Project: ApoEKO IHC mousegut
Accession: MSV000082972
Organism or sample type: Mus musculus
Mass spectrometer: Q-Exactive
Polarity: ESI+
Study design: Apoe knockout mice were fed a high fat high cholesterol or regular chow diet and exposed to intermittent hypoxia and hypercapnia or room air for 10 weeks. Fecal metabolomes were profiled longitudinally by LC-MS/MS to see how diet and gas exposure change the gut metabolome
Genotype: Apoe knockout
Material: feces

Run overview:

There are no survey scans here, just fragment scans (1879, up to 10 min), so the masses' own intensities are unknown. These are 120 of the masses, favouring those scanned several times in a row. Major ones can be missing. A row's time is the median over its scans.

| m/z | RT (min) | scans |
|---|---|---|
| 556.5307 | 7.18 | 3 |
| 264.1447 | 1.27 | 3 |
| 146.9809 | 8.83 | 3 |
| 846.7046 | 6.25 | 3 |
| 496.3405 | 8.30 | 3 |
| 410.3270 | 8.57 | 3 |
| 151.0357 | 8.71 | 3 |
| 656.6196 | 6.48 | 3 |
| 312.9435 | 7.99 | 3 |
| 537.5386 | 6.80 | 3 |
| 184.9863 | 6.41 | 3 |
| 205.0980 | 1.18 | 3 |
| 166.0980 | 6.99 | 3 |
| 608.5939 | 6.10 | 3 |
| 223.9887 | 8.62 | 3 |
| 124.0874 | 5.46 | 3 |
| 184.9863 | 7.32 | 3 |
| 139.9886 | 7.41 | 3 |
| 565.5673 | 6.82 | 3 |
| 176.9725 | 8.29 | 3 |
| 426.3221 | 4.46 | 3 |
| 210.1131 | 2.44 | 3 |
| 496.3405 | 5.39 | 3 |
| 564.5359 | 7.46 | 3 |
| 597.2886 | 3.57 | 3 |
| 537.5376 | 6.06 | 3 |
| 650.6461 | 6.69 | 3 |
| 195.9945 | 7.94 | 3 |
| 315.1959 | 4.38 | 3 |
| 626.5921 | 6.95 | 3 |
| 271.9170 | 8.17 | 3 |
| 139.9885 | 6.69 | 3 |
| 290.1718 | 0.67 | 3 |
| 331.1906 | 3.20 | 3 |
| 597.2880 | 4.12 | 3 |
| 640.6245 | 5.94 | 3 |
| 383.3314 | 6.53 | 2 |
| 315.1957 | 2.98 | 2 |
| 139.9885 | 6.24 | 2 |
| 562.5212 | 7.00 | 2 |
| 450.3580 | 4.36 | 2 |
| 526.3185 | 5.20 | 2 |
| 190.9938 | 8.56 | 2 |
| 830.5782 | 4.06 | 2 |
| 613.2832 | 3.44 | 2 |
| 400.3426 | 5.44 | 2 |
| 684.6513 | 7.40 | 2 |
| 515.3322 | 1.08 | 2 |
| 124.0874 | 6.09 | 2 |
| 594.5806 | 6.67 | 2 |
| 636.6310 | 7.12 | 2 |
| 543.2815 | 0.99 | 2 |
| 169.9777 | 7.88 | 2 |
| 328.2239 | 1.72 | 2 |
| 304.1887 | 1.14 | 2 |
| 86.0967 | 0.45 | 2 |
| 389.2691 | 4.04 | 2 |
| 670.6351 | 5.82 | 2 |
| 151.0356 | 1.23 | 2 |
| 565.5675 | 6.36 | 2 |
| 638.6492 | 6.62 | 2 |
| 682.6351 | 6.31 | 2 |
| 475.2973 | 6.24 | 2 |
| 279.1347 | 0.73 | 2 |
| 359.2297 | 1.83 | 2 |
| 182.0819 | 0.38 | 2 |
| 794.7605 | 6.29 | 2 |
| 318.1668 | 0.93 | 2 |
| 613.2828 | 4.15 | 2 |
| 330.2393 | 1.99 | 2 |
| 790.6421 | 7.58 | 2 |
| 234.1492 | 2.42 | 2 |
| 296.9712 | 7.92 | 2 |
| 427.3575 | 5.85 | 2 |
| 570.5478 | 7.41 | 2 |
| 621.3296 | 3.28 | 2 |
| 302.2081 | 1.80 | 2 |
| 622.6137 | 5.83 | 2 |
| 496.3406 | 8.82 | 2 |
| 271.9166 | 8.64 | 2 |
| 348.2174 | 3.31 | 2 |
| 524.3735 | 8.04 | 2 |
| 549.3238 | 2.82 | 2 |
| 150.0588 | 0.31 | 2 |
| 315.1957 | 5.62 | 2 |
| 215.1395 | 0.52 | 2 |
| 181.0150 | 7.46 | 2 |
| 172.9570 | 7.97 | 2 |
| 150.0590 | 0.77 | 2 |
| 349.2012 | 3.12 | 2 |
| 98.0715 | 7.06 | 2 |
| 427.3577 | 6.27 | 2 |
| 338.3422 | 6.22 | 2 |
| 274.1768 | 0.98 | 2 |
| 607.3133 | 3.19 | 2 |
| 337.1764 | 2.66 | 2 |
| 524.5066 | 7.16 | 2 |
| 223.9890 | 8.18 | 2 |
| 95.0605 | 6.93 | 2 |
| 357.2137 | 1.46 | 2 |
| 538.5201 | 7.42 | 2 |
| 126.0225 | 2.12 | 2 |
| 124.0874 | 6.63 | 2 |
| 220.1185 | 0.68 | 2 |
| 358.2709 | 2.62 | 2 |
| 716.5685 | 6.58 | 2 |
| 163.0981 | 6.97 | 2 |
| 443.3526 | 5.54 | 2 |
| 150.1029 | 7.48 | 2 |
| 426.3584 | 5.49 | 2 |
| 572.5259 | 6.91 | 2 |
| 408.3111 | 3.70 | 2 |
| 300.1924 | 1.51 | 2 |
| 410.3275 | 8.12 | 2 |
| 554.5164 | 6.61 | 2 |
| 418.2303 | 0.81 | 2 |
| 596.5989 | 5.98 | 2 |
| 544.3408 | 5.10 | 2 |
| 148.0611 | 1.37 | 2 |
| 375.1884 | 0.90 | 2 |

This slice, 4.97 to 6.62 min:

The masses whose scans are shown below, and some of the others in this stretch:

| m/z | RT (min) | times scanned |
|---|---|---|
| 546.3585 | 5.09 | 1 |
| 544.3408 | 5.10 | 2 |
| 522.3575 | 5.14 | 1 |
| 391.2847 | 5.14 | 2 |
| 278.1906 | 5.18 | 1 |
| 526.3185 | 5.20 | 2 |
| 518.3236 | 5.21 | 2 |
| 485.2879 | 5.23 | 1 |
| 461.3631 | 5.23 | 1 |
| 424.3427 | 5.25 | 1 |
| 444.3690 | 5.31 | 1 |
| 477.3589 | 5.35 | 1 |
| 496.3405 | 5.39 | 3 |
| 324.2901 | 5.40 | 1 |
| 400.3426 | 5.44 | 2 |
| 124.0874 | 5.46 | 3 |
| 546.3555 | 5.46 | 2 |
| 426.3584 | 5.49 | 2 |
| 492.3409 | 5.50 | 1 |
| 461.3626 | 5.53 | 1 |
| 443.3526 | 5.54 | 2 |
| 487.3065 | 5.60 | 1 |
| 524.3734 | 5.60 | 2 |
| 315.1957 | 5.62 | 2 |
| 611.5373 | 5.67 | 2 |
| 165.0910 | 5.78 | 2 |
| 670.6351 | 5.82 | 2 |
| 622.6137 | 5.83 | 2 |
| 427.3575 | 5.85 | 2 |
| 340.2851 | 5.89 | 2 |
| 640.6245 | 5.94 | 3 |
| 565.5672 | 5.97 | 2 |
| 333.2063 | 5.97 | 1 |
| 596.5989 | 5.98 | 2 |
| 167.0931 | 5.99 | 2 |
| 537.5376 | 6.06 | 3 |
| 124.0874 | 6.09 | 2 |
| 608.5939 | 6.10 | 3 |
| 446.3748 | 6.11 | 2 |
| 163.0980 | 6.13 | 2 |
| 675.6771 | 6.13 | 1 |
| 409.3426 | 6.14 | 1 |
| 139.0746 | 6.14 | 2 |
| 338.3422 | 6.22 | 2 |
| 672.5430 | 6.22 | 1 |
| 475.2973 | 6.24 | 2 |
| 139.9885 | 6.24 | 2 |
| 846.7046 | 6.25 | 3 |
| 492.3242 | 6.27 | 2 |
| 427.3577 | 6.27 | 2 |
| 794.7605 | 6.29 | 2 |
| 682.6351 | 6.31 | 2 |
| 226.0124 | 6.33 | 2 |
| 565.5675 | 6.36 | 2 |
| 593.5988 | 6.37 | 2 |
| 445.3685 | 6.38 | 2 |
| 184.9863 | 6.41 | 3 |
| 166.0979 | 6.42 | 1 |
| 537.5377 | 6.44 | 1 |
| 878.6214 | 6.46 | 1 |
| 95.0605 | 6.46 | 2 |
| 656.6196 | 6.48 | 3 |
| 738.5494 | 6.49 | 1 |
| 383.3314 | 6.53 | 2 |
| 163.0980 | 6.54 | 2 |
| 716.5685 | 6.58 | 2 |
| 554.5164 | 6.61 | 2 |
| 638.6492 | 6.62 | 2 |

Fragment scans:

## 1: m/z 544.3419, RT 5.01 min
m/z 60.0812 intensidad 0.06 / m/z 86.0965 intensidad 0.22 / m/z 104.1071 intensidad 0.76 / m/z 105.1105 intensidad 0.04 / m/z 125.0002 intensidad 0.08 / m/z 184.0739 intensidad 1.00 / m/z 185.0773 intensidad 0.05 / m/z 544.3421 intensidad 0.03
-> Fragments: 184.0739 C5H15NO4P+, 104.1071 C5H14NO+. Level 3: LPC 20:4 | C28H50NO7P | [M+H]+. Double-bond position and branching are not determined.

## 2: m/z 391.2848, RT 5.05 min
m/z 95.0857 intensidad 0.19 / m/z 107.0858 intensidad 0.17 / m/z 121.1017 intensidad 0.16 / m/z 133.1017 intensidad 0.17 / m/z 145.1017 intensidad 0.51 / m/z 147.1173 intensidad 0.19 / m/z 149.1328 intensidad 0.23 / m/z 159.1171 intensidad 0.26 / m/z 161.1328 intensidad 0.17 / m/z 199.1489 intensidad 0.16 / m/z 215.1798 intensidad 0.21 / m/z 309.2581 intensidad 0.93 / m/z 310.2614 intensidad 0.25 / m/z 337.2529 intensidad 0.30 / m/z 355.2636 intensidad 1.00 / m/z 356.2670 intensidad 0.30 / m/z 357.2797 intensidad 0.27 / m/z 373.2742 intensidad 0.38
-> Assigned product ions: 373.2742 C24H37O3+, 355.2636 C24H35O2+, 337.2529 C24H33O+, 309.2581 C23H33+, 159.1171 C12H15+, 145.1017 C11H13+. [M+H]+, C24H38O4, CC(CCC(=O)O)C1CCC2C3CCC4CC(O)CCC4(C)C3CC(=O)C12C, 12-Ketolithocholic acid [level 2]

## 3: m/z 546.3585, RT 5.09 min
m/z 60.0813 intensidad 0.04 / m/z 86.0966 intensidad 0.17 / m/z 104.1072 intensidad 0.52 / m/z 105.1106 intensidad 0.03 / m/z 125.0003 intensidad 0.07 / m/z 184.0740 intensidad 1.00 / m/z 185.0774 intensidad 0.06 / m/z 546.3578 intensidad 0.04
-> Peaks explained: 184.0740 C5H15NO4P+, 104.1072 C5H14NO+, 86.0966 C5H12N+. Level 3: LPC 20:3 | C28H52NO7P | [M+H]+. Double-bond position and branching are not determined.

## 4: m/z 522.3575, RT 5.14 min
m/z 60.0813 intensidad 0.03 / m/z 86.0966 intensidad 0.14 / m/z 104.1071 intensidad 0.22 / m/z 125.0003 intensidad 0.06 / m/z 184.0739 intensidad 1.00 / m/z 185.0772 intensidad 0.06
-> Fragments: 184.0739 C5H15NO4P+, 125.0003 C2H6O4P+, 104.1071 C5H14NO+, 86.0966 C5H12N+. LPC 18:1, C26H52NO7P, [M+H]+; lysophosphatidylcholine by its class-specific fragments.

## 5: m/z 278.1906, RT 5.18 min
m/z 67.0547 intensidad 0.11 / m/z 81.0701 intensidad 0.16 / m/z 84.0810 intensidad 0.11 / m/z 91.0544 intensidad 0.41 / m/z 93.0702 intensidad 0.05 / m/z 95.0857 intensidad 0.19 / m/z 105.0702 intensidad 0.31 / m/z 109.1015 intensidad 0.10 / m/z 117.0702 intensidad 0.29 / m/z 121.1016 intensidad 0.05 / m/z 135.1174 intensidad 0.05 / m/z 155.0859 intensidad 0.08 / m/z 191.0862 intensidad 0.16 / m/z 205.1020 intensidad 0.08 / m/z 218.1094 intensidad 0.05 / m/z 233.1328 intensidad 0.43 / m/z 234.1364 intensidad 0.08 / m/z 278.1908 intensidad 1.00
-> Neutral losses: C2H7N (dimethylamine or ethylamine) to 233.1328. Characteristic ions: 91.0544 benzyl/tropylium. Tentative: Amitriptyline (C20H23N, [M+H]+), CN(C)CCC=C1c2ccccc2CCc2ccccc21, or a close isomer.

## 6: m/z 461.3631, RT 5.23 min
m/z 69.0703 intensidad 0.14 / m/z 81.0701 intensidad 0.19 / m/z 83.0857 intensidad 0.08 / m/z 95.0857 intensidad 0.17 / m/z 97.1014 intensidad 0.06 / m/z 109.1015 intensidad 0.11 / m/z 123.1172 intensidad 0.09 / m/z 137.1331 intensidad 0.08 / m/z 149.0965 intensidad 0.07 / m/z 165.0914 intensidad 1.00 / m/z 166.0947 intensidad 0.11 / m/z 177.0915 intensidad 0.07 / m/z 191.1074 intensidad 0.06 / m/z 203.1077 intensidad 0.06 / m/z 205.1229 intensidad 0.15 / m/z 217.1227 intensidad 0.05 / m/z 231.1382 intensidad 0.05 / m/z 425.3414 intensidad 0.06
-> Peaks explained: 205.1229 C13H17O2+, 165.0914 C10H13O2+, 95.0857 C7H11+, 81.0701 C6H9+. The ion is C29H49O4+.

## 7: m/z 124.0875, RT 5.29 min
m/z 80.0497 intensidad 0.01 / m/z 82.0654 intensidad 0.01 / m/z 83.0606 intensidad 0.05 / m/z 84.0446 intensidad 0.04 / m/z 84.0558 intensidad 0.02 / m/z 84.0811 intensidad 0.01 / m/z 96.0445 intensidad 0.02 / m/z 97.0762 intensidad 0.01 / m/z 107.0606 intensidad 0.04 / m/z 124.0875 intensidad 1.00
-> Fragment formulas: 107.0606 C6H7N2+, 83.0606 C4H7N2+. The ion is C6H10N3+.

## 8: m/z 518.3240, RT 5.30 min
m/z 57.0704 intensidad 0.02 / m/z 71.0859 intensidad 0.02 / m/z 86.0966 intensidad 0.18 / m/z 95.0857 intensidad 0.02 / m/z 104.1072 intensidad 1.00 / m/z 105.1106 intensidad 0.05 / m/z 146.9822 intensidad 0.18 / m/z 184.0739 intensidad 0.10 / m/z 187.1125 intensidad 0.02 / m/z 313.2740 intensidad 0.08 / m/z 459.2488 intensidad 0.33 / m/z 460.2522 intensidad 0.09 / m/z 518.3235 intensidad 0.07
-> Fragments: 459.2488 C21H41NaO7P+, 313.2740 C19H37O3+, 146.9822 C2H5NaO4P+, 104.1072 C5H14NO+, 95.0857 C7H11+, 86.0966 C5H12N+. Lipid LPC 16:0 (C24H50NO7P, [M+Na]+), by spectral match.

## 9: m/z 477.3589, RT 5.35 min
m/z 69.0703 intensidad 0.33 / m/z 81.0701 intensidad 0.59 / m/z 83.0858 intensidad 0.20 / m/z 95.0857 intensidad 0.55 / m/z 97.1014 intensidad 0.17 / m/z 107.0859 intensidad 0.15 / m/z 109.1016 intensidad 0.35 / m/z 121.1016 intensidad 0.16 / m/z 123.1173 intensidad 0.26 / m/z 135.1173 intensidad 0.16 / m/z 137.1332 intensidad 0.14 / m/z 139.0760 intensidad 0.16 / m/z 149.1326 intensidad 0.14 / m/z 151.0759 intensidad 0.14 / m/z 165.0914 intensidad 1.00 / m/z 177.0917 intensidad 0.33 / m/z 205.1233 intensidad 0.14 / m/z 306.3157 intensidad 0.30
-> Peaks explained: 165.0914 C10H13O2+, 81.0701 C6H9+. The ion is C29H49O5+. Class: Prenol lipids.

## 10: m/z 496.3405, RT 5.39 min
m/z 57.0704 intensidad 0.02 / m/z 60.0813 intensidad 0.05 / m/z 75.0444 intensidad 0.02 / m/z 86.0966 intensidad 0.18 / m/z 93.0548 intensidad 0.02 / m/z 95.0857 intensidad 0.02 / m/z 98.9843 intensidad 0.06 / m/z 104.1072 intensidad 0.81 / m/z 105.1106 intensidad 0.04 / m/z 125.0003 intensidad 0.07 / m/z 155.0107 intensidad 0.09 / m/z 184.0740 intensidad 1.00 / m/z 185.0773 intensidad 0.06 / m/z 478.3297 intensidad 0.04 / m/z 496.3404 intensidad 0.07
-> Assigned product ions: 184.0740 C5H15NO4P+, 104.1072 C5H14NO+. [M+H]+ of LPC 16:0, C24H50NO7P (rule-based lipid annotation).

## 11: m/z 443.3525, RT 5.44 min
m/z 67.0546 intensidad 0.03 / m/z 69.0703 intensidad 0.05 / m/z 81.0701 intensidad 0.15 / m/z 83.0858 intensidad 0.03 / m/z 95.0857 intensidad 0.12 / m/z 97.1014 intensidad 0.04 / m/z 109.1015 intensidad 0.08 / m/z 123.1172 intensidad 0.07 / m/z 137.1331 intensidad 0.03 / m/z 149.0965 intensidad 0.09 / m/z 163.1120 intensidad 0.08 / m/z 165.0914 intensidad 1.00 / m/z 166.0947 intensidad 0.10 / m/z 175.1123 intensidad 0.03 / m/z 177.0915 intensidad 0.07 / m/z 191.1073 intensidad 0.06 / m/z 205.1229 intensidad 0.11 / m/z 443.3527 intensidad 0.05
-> Assigned ions: 205.1229 C13H17O2+, 165.0914 C10H13O2+, 95.0857 C7H11+, 81.0701 C6H9+. The ion is C29H47O3+.

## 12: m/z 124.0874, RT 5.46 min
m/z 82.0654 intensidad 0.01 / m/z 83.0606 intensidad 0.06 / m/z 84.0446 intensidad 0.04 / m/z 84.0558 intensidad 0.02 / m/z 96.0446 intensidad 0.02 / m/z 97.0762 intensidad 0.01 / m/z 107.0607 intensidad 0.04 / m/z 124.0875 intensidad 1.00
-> Fragment formulas: 107.0607 C6H7N2+, 97.0762 C5H9N2+, 84.0558 C3H6N3+, 83.0606 C4H7N2+, 82.0654 C5H8N+. The ion is C6H10N3+.

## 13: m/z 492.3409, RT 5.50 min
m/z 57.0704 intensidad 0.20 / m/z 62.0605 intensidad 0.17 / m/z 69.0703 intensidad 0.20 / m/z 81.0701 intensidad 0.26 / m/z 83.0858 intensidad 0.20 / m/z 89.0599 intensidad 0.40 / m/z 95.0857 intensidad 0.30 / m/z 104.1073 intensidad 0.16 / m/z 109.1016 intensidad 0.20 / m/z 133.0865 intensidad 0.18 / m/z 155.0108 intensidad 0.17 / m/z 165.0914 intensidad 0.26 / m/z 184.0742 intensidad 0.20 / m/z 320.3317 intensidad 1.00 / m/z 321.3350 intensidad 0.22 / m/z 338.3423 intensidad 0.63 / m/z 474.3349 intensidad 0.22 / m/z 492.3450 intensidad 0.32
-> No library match. Formula: undetermined. Low-mass fragments fit 109.1016 C8H13+, 95.0857 C7H11+, 89.0599 C4H9O2+, 81.0701 C6H9+, 57.0704 C4H9+.

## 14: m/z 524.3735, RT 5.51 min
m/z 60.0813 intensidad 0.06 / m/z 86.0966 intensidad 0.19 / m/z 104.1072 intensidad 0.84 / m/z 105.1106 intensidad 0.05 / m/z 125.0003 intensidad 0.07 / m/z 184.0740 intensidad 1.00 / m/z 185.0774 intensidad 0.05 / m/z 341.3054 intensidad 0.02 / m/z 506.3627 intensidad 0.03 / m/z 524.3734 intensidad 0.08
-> Peaks explained: 184.0740 C5H15NO4P+, 104.1072 C5H14NO+, 86.0966 C5H12N+. lysophosphatidylcholine; LPC 18:0; C26H54NO7P; [M+H]+.

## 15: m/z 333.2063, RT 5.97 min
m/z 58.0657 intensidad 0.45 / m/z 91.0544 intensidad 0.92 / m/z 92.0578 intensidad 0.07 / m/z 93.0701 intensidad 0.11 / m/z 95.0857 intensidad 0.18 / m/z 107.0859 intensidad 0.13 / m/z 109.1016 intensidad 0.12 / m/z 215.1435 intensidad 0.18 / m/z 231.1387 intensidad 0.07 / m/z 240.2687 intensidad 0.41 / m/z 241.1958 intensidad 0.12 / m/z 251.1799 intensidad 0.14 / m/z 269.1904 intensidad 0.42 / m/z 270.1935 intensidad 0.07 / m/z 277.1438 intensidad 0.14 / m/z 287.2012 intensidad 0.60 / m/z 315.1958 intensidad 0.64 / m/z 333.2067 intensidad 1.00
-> Fragment formulas: 315.1958 C20H27O3+, 287.2012 C19H27O2+, 91.0544 C7H7+. C20H29O4+; most likely C20H28O4 as [M+H]+. No structure assigned.

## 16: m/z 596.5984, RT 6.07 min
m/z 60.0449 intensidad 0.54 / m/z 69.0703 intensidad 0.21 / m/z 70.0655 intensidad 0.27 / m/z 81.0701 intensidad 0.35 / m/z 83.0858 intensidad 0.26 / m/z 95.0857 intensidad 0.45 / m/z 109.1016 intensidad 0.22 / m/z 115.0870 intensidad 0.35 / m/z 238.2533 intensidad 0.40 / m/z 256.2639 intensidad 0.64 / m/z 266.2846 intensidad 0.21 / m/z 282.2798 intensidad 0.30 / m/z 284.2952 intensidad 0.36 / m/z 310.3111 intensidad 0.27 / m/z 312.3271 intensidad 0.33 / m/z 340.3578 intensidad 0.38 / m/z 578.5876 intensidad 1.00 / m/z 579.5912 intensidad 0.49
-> Peaks explained: 578.5876 C38H76NO2+, 340.3578 C22H46NO+, 256.2639 C16H34NO+, 238.2533 C16H32N+, 95.0857 C7H11+, 60.0449 C2H6NO+. C38H78NO3+; most likely C38H77NO3 as [M+H]+. No structure assigned.

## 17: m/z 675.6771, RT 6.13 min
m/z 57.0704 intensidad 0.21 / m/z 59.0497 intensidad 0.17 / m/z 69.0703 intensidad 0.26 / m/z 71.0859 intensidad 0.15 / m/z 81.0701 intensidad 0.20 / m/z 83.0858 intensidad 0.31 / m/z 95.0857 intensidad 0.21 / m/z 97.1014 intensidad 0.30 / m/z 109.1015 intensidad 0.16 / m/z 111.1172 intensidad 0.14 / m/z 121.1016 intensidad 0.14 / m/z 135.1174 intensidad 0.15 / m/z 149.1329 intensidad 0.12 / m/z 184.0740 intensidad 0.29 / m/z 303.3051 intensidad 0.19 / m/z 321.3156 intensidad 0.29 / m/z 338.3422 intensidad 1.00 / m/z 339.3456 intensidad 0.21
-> Assigned ions: 338.3422 C22H44NO+, 321.3156 C22H41O+, 97.1014 C7H13+, 83.0858 C6H11+. The ion is C44H87N2O2+. Class: Fatty Acyls.

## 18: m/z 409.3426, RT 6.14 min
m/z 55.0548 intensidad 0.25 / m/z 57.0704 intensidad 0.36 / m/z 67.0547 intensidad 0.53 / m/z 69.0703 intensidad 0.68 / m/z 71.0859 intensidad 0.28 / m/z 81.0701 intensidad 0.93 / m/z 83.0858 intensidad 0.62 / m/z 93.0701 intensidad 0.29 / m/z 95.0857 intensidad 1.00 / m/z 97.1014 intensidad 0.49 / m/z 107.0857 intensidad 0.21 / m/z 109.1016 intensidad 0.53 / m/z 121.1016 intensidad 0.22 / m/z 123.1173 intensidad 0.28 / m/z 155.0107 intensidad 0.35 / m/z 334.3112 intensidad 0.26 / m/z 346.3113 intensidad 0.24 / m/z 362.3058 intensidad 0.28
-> Peaks explained: 95.0857 C7H11+, 81.0701 C6H9+. The ion is C24H45N2O3+.

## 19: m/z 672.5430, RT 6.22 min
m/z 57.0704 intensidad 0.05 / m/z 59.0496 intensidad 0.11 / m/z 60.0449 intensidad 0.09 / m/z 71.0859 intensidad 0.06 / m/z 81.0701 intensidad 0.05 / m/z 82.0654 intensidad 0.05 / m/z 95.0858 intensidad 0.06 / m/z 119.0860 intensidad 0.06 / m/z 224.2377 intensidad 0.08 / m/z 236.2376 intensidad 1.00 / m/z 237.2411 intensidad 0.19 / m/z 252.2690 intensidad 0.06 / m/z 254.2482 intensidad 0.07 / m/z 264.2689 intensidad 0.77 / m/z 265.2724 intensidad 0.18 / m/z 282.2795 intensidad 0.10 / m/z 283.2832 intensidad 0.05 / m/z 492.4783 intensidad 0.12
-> Fragment formulas: 492.4783 C32H62NO2+, 282.2795 C18H36NO+, 264.2689 C18H34N+, 236.2376 C16H30N+, 60.0449 C2H6NO+, 59.0496 C3H7O+. [M+H]+ of HexCer 32:1;O2, C38H73NO8 (rule-based lipid annotation).

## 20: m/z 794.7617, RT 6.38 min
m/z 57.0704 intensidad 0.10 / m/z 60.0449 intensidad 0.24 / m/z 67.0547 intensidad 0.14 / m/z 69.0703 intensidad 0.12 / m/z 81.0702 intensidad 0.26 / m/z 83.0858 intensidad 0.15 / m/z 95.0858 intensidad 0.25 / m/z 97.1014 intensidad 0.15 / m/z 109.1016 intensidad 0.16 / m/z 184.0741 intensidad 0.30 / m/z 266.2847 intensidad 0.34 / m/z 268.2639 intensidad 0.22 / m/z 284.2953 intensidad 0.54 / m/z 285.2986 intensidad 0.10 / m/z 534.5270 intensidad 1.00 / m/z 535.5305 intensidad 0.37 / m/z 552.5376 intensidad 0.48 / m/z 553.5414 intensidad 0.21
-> Peaks explained: 534.5270 C35H68NO2+, 284.2953 C18H38NO+. C50H100NO5+; most likely C50H99NO5 as [M+H]+. No structure assigned.
Chance of each structure for C50H99NO5 [M+H]+: 0.18 CCCCCCCCCCCCCCCC(O)C(CO)NC(=O)CC(CCCCCCCCCCCCCC)OC(=O)CCCCCCCCCCCCCC; 0.03 CCCCCCCCCCCCCCCC(O)C(CO)NC(=O)CC(CCCCCCCCCCCC(C)C)OC(=O)CCCCCCCCCCCC(C)C (in silico); 0.79 something else

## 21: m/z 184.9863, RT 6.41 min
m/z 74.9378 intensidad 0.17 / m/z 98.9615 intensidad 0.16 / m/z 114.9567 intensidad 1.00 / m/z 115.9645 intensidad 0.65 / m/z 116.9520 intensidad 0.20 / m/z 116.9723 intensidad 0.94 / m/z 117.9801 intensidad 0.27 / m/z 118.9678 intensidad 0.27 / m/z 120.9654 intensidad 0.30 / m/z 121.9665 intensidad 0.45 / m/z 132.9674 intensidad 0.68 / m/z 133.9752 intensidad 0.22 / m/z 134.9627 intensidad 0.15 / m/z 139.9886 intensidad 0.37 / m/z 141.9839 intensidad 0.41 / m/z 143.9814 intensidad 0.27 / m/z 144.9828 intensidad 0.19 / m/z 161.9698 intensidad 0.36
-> Reads as inorganic or metal-containing ion.

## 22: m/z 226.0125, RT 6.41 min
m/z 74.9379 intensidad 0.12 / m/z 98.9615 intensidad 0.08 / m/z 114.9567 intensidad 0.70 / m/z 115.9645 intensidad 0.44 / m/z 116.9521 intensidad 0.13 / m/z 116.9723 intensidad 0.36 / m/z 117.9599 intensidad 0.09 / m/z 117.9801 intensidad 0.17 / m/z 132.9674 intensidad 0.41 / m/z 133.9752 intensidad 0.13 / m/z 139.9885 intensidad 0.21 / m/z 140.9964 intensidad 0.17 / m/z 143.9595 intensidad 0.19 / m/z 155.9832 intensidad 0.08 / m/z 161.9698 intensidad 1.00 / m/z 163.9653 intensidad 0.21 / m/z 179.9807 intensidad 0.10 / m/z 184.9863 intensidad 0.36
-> Reads as inorganic or metal-containing ion.

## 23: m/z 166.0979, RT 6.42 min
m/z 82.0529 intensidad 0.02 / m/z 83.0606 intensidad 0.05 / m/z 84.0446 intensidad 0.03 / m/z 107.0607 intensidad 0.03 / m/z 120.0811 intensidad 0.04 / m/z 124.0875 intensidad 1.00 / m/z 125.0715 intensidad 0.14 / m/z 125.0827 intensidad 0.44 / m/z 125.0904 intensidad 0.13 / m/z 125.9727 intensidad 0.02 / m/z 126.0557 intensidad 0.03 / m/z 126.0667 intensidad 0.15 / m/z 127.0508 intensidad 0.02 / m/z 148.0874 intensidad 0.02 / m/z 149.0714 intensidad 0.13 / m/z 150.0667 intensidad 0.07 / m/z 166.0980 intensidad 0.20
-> Fragments: 126.0667 C5H8N3O+, 125.0715 C6H9N2O+, 124.0875 C6H10N3+. C8H12N3O+; most likely C8H11N3O as [M+H]+. No structure assigned.
Chance of each structure for C8H11N3O [M+H]+: 0.09 N-(2,5-dimethylpyrimidin-4-yl)acetamide, CC(=O)Nc1nc(C)ncc1C (in silico); 0.04 CC(=O)Nc1cnc(C)nc1C (in silico); 0.04 CC(=O)Nc1nc(C)cnc1C (in silico); 0.83 something else

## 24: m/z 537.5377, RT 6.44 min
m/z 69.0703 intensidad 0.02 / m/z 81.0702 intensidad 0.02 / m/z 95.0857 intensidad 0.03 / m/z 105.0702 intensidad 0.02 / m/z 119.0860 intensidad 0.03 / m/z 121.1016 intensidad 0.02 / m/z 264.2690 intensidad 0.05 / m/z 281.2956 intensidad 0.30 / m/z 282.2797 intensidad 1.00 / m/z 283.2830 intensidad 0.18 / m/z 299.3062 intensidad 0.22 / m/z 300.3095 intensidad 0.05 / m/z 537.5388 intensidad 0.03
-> Assigned product ions: 299.3062 C18H39N2O+, 282.2797 C18H36NO+, 281.2956 C18H37N2+, 264.2690 C18H34N+. Tentatively N-[2-(hexadecanoylamino)ethyl]hexadecanamide, CCCCCCCCCCCCCCCC(=O)NCCNC(=O)CCCCCCCCCCCCCCC or a related isomer (C34H68N2O2, [M+H]+).

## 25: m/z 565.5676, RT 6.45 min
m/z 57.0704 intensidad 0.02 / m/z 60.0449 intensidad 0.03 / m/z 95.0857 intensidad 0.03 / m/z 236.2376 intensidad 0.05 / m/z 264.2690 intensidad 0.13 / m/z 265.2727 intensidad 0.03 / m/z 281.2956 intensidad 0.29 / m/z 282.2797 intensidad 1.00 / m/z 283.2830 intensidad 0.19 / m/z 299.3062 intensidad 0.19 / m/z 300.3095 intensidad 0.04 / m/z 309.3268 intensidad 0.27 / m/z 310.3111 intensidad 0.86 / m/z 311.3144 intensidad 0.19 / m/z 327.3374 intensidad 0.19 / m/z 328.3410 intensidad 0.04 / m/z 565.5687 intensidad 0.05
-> Assigned ions: 327.3374 C20H43N2O+, 310.3111 C20H40NO+, 309.3268 C20H41N2+, 299.3062 C18H39N2O+, 282.2797 C18H36NO+, 281.2956 C18H37N2+. Likely N-[2-(hexadecanoylamino)ethyl]octadecanamide, CCCCCCCCCCCCCCCCCC(=O)NCCNC(=O)CCCCCCCCCCCCCCC or a close isomer (C36H72N2O2, [M+H]+). Class: Fatty Acyls.

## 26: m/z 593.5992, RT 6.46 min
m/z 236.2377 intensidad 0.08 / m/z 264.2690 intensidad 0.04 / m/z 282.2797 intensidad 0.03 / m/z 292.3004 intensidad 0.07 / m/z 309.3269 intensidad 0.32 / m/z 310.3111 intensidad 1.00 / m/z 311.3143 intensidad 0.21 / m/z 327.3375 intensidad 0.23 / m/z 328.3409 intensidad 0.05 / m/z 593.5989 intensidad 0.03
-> Fragments: 327.3375 C20H43N2O+, 310.3111 C20H40NO+, 309.3269 C20H41N2+, 292.3004 C20H38N+, 236.2377 C16H30N+. Likely CCCCCCCCCCCCCCCCCC(=O)NCCNC(=O)CCCCCCCCCCCCCCCCC or a close isomer (C38H76N2O2, [M+H]+). Class: Fatty Acyls.

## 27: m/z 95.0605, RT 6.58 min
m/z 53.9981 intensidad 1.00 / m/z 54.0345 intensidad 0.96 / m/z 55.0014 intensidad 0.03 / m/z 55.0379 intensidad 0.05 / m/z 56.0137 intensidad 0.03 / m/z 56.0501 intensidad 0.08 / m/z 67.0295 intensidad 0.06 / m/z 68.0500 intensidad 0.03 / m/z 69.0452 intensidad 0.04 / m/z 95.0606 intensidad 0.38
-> Assigned ions: 67.0295 C3H3N2+, 56.0501 C3H6N+, 54.0345 C3H4N+. The ion is C5H7N2+.

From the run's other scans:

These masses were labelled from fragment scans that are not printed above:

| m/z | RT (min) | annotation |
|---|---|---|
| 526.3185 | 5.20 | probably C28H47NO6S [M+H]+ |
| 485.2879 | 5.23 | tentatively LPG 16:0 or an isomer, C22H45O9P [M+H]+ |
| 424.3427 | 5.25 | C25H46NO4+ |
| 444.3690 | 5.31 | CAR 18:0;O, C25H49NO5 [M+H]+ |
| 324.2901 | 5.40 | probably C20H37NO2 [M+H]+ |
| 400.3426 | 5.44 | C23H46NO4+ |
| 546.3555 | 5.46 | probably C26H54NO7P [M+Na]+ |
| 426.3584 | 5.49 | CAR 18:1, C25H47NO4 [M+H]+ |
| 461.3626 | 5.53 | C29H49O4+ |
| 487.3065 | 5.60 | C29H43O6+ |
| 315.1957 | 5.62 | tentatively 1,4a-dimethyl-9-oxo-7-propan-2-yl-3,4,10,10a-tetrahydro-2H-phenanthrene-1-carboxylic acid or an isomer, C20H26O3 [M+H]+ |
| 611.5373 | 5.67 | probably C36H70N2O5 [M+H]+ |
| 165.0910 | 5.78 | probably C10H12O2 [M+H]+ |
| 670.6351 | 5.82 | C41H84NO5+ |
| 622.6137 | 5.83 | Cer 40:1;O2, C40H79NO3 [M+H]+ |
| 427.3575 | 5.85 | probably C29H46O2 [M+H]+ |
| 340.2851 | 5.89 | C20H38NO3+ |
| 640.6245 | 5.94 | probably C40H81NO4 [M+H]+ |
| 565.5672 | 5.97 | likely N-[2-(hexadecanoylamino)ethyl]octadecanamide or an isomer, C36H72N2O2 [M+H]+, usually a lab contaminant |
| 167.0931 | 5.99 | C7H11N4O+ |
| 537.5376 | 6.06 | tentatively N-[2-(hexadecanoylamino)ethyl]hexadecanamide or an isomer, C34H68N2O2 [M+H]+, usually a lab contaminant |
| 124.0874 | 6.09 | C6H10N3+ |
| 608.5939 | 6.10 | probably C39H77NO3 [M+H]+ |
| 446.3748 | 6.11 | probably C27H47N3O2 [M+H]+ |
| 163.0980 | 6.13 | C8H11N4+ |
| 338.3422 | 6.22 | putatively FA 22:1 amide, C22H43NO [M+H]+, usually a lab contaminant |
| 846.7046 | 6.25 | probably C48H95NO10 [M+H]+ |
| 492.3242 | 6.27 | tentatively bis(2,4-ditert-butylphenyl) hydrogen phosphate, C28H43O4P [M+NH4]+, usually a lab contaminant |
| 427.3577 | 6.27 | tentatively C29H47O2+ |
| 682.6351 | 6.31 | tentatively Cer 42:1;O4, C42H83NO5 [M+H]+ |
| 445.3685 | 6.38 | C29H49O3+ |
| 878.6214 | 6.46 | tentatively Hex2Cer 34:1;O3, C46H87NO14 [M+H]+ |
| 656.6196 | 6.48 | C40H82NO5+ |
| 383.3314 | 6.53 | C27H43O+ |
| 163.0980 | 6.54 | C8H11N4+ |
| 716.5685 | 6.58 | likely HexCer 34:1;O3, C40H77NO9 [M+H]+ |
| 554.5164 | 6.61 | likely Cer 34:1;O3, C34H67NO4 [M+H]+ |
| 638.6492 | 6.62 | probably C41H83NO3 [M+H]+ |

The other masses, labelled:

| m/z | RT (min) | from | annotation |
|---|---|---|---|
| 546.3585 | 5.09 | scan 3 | LPC 20:3, C28H52NO7P [M+H]+ |
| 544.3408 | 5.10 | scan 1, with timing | LPC 20:4, C28H50NO7P [M+H]+, though it may just be [M+Na]+ of the molecule that gives 522.3575 (LPC 18:1) |
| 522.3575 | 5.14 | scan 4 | LPC 18:1, C26H52NO7P [M+H]+ |
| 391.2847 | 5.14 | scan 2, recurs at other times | putatively 12-Ketolithocholic acid, C24H38O4 [M+H]+ (perhaps background, or a peak's tail) |
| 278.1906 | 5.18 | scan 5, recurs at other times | tentatively Amitriptyline or an isomer, C20H23N [M+H]+ (perhaps background, or a peak's tail) |
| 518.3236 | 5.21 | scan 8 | putatively LPC 16:0, C24H50NO7P [M+Na]+ |
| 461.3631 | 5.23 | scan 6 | C29H49O4+ |
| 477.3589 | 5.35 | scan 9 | C29H49O5+ |
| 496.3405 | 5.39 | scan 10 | LPC 16:0, C24H50NO7P [M+H]+ |
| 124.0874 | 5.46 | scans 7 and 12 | C6H10N3+ |
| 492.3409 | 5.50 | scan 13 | unknown |
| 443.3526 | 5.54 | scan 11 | C29H47O3+ |
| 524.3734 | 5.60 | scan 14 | LPC 18:0, C26H54NO7P [M+H]+ |
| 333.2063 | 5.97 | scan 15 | probably C20H28O4 [M+H]+ |
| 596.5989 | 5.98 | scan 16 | probably C38H77NO3 [M+H]+ |
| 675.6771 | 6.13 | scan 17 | C44H87N2O2+ |
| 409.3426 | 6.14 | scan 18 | C24H45N2O3+ |
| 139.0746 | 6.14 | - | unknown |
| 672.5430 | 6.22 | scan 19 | HexCer 32:1;O2, C38H73NO8 [M+H]+ |
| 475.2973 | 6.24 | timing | probably [M+H]+ of the molecule that gives 492.3242 (C28H43O4P), usually a lab contaminant |
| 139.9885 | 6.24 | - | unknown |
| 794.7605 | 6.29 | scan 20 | probably C50H99NO5 [M+H]+ |
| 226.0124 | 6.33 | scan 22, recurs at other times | probably an inorganic or metal-containing ion (perhaps background, or a peak's tail) |
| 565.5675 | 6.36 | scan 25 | likely N-[2-(hexadecanoylamino)ethyl]octadecanamide or an isomer, C36H72N2O2 [M+H]+, usually a lab contaminant |
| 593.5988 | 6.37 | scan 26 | likely CCCCCCCCCCCCCCCCCC(=O)NCCNC(=O)CCCCCCCCCCCCCCCCC or an isomer, C38H76N2O2 [M+H]+, usually a lab contaminant |
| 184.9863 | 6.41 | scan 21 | probably an inorganic or metal-containing ion |
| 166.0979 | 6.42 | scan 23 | probably C8H11N3O [M+H]+ |
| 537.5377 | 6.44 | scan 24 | tentatively N-[2-(hexadecanoylamino)ethyl]hexadecanamide or an isomer, C34H68N2O2 [M+H]+, usually a lab contaminant |
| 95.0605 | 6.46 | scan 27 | probably C5H7N2+ |
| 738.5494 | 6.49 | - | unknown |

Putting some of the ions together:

- At 6.27 min, 2 masses probably come from one molecule, tentatively bis(2,4-ditert-butylphenyl) hydrogen phosphate (C28H43O4P), usually a lab contaminant: 492.3242 [M+NH4]+ and 475.2973 [M+H]+.